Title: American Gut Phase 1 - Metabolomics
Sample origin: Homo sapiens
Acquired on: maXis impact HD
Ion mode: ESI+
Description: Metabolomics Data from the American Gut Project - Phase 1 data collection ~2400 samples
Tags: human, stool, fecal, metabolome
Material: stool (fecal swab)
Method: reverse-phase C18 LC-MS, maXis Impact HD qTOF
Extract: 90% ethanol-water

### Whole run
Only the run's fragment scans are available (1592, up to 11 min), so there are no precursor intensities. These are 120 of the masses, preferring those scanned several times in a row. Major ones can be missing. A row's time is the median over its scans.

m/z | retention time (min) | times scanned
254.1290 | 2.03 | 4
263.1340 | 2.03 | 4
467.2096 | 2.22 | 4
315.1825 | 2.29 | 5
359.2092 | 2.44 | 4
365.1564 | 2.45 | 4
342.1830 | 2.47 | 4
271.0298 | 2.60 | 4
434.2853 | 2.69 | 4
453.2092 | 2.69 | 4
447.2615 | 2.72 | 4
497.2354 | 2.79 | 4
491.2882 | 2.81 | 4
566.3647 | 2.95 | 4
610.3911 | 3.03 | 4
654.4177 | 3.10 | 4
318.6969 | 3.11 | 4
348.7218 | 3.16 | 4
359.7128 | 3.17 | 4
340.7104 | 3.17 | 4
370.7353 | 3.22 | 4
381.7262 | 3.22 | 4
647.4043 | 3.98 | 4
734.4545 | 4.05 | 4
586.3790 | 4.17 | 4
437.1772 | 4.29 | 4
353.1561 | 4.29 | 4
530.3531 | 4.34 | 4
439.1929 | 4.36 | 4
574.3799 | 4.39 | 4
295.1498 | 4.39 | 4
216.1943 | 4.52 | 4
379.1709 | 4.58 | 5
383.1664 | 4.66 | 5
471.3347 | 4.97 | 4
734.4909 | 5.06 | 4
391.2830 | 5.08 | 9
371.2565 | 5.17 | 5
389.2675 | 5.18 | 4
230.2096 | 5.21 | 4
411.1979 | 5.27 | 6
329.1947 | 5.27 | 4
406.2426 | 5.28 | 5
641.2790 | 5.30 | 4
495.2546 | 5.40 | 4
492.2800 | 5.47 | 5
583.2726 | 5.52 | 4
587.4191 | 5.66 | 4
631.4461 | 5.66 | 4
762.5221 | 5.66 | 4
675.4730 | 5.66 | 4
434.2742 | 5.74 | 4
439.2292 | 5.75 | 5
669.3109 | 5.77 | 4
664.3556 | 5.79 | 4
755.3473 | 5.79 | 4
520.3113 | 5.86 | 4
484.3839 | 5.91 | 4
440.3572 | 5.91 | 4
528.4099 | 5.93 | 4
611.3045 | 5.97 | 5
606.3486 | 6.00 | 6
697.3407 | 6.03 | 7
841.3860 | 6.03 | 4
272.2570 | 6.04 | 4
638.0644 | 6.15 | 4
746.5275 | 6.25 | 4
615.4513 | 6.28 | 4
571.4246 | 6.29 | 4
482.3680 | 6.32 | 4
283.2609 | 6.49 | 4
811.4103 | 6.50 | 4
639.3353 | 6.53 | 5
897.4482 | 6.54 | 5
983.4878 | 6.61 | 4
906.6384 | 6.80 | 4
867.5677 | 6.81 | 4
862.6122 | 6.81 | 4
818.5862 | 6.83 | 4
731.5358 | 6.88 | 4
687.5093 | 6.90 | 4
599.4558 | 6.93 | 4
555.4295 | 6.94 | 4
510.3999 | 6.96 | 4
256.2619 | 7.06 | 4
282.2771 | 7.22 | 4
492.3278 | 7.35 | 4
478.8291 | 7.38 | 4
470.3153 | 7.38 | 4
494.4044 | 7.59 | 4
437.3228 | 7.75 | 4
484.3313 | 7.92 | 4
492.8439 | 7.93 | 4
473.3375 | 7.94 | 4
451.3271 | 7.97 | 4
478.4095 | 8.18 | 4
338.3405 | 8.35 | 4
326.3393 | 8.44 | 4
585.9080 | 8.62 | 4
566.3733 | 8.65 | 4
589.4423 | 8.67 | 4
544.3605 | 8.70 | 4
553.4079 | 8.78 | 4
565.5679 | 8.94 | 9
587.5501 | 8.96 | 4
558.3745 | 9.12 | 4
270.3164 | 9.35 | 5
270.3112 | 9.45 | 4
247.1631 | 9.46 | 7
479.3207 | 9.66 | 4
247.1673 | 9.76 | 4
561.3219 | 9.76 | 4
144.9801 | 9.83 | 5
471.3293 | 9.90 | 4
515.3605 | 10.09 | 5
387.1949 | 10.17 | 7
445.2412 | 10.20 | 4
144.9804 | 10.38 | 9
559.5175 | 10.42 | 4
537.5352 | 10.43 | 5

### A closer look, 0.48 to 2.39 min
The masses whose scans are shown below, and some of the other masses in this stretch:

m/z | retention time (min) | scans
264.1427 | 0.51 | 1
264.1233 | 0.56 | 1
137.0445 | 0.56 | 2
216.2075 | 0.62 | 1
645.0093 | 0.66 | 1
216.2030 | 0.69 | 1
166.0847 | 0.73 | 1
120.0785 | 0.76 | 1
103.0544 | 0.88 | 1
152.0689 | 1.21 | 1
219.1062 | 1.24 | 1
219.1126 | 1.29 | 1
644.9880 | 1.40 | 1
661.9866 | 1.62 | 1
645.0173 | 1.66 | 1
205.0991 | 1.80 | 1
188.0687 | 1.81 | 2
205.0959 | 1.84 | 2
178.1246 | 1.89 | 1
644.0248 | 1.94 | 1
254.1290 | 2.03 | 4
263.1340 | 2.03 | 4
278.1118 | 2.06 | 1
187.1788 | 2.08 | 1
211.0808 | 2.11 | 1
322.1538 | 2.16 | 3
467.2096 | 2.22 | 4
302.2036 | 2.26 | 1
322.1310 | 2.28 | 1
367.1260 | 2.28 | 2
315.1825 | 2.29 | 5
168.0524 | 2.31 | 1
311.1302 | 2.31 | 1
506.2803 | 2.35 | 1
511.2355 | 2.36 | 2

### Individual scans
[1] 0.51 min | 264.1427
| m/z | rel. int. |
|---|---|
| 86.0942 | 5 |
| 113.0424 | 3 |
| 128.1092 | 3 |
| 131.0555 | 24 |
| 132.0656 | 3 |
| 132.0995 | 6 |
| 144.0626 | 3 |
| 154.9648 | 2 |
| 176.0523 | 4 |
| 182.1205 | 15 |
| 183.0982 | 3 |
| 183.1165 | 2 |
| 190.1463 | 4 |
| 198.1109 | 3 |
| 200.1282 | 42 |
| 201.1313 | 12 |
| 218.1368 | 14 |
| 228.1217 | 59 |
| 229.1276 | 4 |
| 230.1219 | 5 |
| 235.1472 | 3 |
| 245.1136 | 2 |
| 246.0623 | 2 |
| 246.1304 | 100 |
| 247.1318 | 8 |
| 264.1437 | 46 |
Ion formula C11H22NO6+; adduct and structure open. A better scan would help confirm this.

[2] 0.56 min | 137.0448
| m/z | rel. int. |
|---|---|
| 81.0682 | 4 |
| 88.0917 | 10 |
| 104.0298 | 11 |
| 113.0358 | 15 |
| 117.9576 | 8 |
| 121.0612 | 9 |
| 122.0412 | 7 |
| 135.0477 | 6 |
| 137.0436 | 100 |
Tentative composition C4H9O5+. A better scan would help confirm this.

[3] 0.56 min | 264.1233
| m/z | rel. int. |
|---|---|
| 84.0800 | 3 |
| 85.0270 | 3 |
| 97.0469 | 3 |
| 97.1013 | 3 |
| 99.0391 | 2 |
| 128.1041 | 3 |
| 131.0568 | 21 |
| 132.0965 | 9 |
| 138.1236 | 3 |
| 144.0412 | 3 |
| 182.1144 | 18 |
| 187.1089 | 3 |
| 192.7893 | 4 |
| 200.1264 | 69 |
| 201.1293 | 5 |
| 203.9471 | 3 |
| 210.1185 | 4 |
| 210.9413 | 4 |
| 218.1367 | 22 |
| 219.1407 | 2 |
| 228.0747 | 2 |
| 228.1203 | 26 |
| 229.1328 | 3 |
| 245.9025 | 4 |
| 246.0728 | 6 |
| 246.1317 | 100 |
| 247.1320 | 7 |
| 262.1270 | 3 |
Tentative composition C14H18NO4+. The call may need more than this one scan. Some main peaks are unassigned, so the spectrum may be mixed.

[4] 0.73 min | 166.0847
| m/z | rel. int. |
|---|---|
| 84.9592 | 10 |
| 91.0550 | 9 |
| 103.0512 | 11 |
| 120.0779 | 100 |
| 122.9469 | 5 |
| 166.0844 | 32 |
Tentative composition C7H13NNaO2+. A better scan would help confirm this.
Annotated peaks: m/z 91.0550 C7H7+; m/z 120.0779 C6H11NNa+ loss of CH2O2; m/z 166.0844 C7H13NNaO2+ (precursor)

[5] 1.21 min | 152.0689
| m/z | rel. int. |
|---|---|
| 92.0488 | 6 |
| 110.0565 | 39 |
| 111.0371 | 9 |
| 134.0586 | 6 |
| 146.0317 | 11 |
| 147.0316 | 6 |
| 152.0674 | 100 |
Neutral losses: H2O to 134.0586, C2H4O2 to 92.0488. Fragments with one fitting formula: 92.0488 C6H6N+.

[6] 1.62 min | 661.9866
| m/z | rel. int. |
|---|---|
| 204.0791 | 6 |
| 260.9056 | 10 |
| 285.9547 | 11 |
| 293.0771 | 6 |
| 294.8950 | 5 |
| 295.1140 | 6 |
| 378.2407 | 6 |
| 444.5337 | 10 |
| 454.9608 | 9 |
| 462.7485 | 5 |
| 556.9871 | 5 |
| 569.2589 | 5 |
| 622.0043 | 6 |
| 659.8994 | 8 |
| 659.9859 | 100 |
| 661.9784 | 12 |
Likely inorganic or metal-containing ion.

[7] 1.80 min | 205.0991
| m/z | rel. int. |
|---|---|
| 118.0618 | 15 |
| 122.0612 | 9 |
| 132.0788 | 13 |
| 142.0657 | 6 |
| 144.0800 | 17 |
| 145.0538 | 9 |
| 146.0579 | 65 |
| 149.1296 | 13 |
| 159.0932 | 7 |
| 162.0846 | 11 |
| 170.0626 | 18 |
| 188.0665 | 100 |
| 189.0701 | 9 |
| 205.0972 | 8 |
Neutral losses: H2O + NH3 to 170.0626. Fragments with one fitting formula: 142.0657 C10H8N+.

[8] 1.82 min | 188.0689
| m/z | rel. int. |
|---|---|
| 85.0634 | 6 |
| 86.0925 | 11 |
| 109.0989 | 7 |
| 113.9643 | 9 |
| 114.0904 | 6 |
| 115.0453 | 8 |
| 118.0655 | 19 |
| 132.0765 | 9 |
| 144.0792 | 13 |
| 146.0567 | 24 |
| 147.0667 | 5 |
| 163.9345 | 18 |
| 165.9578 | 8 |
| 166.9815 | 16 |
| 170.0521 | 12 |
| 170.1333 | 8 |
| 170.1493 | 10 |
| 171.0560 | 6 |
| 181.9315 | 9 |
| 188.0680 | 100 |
Neutral losses: CO2 to 144.0792. Fragments with one fitting formula: 118.0655 C8H8N+.

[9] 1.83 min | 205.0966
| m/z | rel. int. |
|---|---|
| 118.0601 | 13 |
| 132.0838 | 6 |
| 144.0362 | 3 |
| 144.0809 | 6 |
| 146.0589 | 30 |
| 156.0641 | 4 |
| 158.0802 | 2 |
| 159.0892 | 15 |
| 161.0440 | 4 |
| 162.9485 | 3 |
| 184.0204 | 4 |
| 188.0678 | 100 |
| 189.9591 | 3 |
C11H12N2O2, seen as [M+H]+. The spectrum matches Tryptophan, NC(Cc1c[nH]c2ccccc12)C(=O)O (MSI level 2). The isomer O=C(O)CNCc1c[nH]c2ccccc12 fits about as well. Belongs to Indoles and derivatives.
Annotated peaks: m/z 144.0809 C10H10N+ loss of CH3NO2; m/z 146.0589 C9H8NO+ loss of C2H5NO

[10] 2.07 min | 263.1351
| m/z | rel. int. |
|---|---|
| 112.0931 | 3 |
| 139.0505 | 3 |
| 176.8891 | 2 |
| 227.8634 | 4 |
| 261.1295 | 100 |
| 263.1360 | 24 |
Tentative composition C12H20N2NaO3+. Another ion of the same compound would help confirm this.

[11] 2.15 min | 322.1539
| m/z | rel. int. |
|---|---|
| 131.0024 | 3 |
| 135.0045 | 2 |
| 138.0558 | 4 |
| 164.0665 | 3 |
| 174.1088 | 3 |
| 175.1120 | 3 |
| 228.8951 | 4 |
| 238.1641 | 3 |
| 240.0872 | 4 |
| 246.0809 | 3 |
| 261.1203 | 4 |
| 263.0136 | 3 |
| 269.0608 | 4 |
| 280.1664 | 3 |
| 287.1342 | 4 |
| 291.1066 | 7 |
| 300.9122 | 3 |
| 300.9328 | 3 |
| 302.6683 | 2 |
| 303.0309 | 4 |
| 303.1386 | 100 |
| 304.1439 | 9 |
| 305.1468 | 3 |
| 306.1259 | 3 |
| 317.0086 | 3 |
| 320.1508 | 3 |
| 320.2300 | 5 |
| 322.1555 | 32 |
Tentative composition C19H20N3O2+. A better scan would help confirm this.

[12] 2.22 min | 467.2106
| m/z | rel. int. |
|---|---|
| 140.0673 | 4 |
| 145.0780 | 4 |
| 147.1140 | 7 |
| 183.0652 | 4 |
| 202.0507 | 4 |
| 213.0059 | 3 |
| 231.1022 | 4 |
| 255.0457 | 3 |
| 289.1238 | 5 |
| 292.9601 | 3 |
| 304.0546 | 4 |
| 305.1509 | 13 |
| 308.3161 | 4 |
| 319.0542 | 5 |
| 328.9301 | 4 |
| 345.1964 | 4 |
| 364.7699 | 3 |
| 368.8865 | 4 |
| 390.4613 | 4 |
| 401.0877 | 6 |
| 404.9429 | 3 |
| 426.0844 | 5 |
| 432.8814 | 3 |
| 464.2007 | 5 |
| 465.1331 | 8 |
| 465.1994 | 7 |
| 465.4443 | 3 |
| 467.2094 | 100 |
Tentative composition C18H36NaO12+. A better scan would help confirm this.

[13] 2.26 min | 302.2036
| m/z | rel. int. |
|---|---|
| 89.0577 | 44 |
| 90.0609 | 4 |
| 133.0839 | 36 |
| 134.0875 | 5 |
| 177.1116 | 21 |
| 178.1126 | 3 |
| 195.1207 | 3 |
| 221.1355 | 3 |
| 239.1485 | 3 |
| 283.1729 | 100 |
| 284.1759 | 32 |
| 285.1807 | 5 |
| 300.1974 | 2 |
Likely magnesium adduct ion: MgC16H31O2Na+.

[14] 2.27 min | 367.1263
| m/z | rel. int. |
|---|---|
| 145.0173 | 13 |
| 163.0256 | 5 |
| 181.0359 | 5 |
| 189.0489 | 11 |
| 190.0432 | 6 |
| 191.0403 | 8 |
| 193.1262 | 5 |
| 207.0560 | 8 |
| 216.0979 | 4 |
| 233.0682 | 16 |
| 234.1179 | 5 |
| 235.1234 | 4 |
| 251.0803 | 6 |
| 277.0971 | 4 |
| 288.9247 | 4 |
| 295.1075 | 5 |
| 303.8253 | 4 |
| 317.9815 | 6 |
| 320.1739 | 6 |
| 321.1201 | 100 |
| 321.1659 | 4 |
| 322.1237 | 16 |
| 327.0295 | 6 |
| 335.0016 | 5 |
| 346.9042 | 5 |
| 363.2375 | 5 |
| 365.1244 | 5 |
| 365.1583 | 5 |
Tentative composition C20H19N2O5+. A better scan would help confirm this.

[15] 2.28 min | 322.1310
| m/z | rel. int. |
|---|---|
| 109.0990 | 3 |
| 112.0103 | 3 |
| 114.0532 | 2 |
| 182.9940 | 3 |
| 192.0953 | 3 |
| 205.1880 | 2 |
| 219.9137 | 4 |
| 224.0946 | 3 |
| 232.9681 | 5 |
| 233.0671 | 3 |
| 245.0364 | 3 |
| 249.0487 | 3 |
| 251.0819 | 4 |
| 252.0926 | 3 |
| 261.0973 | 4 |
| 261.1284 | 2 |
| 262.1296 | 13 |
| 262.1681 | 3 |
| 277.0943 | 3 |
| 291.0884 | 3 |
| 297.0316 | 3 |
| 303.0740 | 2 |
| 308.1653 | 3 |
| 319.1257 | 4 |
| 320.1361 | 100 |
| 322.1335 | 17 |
Ion formula C17H16N5O2+; adduct and structure open. A better scan would help confirm this.

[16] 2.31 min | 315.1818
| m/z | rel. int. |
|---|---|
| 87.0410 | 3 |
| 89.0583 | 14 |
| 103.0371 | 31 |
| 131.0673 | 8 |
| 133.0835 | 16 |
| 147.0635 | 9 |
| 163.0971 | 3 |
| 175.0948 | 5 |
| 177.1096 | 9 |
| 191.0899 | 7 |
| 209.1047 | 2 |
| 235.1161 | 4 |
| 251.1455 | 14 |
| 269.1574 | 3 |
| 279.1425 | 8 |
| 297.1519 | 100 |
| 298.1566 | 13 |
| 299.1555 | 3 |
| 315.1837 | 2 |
Likely magnesium adduct ion: MgC15H31O3S+.

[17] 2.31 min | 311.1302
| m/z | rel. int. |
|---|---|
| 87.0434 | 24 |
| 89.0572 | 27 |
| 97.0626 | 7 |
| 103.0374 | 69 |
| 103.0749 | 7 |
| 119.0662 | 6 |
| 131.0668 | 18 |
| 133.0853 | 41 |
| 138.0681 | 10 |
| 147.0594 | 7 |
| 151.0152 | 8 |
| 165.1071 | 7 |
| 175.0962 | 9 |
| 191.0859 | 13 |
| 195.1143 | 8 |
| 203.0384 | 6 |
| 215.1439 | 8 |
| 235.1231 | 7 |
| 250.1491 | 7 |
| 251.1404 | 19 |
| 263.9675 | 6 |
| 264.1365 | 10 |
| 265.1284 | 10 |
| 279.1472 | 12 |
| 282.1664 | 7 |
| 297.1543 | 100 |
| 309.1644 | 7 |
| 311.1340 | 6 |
Neutral losses: C6H12O6 to 131.0668. Fragments with one fitting formula: 87.0434 C4H7O2+.

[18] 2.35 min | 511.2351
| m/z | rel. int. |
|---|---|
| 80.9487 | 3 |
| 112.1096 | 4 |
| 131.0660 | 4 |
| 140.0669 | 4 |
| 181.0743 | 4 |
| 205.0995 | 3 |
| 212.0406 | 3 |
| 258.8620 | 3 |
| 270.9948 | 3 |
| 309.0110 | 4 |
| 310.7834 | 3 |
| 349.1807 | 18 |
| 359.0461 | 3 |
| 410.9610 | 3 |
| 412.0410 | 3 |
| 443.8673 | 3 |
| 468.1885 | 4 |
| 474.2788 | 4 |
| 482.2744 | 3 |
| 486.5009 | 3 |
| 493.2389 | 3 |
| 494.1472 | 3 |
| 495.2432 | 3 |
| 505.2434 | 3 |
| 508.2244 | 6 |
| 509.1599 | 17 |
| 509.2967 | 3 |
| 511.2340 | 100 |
Tentative composition C20H40NaO13+. Another ion of the same compound would help confirm this.

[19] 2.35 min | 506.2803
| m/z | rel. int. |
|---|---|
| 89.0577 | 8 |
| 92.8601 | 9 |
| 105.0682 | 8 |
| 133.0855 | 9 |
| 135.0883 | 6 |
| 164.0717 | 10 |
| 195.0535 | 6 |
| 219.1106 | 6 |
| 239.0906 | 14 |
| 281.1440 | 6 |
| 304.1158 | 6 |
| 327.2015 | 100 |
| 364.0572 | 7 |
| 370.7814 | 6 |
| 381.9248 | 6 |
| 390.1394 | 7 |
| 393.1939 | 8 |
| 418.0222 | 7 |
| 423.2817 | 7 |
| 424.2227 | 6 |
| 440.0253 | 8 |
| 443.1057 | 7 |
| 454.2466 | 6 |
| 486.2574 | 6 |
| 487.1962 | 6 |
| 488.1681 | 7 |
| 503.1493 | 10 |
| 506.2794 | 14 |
C20H44NO13+; most likely C20H40O13 as [M+NH4]+. No structure assigned. A better scan would help confirm this.
Annotated peaks: m/z 239.0906 C12H15O5+; m/z 327.2015 C14H31O8+; m/z 506.2794 C20H44NO13+ (precursor)
Structure candidates for C20H40O13 [M+NH4]+, most likely first: OCCOCCOCCOCCOCCOCCOCCOC1OC(CO)C(O)C(O)C1O (in silico): 16%; not listed: 84%

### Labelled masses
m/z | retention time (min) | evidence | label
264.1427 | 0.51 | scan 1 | probably C11H22NO6+
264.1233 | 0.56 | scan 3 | tentatively C14H18NO4+ (the spectrum may be mixed)
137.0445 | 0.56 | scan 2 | tentatively C4H9O5+
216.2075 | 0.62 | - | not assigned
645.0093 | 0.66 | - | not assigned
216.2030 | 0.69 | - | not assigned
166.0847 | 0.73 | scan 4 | tentatively C7H13NNaO2+
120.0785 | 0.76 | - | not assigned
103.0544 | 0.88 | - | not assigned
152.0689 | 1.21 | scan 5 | not assigned
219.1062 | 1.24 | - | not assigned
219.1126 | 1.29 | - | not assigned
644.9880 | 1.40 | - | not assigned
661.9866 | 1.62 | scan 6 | probably an inorganic or metal-containing ion
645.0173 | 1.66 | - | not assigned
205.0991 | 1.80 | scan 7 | not assigned
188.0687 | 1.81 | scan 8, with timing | probably [M+H-NH3]+ of the molecule that gives 205.0959 (putatively Tryptophan or an isomer)
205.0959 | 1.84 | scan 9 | putatively Tryptophan or an isomer, C11H12N2O2 [M+H]+
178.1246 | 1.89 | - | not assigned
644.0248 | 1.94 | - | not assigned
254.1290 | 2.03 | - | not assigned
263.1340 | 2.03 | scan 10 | tentatively C12H20N2NaO3+
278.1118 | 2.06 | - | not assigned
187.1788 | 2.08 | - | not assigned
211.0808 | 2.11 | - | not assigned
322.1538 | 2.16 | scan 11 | tentatively C19H20N3O2+
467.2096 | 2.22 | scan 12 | tentatively C18H36NaO12+
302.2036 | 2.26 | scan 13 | probably a magnesium adduct ion
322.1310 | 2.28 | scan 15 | probably C17H16N5O2+
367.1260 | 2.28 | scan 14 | tentatively C20H19N2O5+
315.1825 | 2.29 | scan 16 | probably a magnesium adduct ion, in a PEG-type series, so probably a contaminant
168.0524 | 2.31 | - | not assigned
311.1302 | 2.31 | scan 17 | not assigned
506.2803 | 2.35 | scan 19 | probably C20H40O13 [M+NH4]+
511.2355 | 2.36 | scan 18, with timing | probably [M+Na]+ of the molecule that gives 506.2803 (C20H40O13)

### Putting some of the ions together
- At 1.84 min, 2 masses probably come from one molecule, putatively Tryptophan or an isomer (C11H12N2O2): 205.0959 [M+H]+ and 188.0687 [M+H-NH3]+.
- At 2.35 min, 2 masses probably come from one molecule, C20H40O13: 506.2803 [M+NH4]+ and 511.2355 [M+Na]+.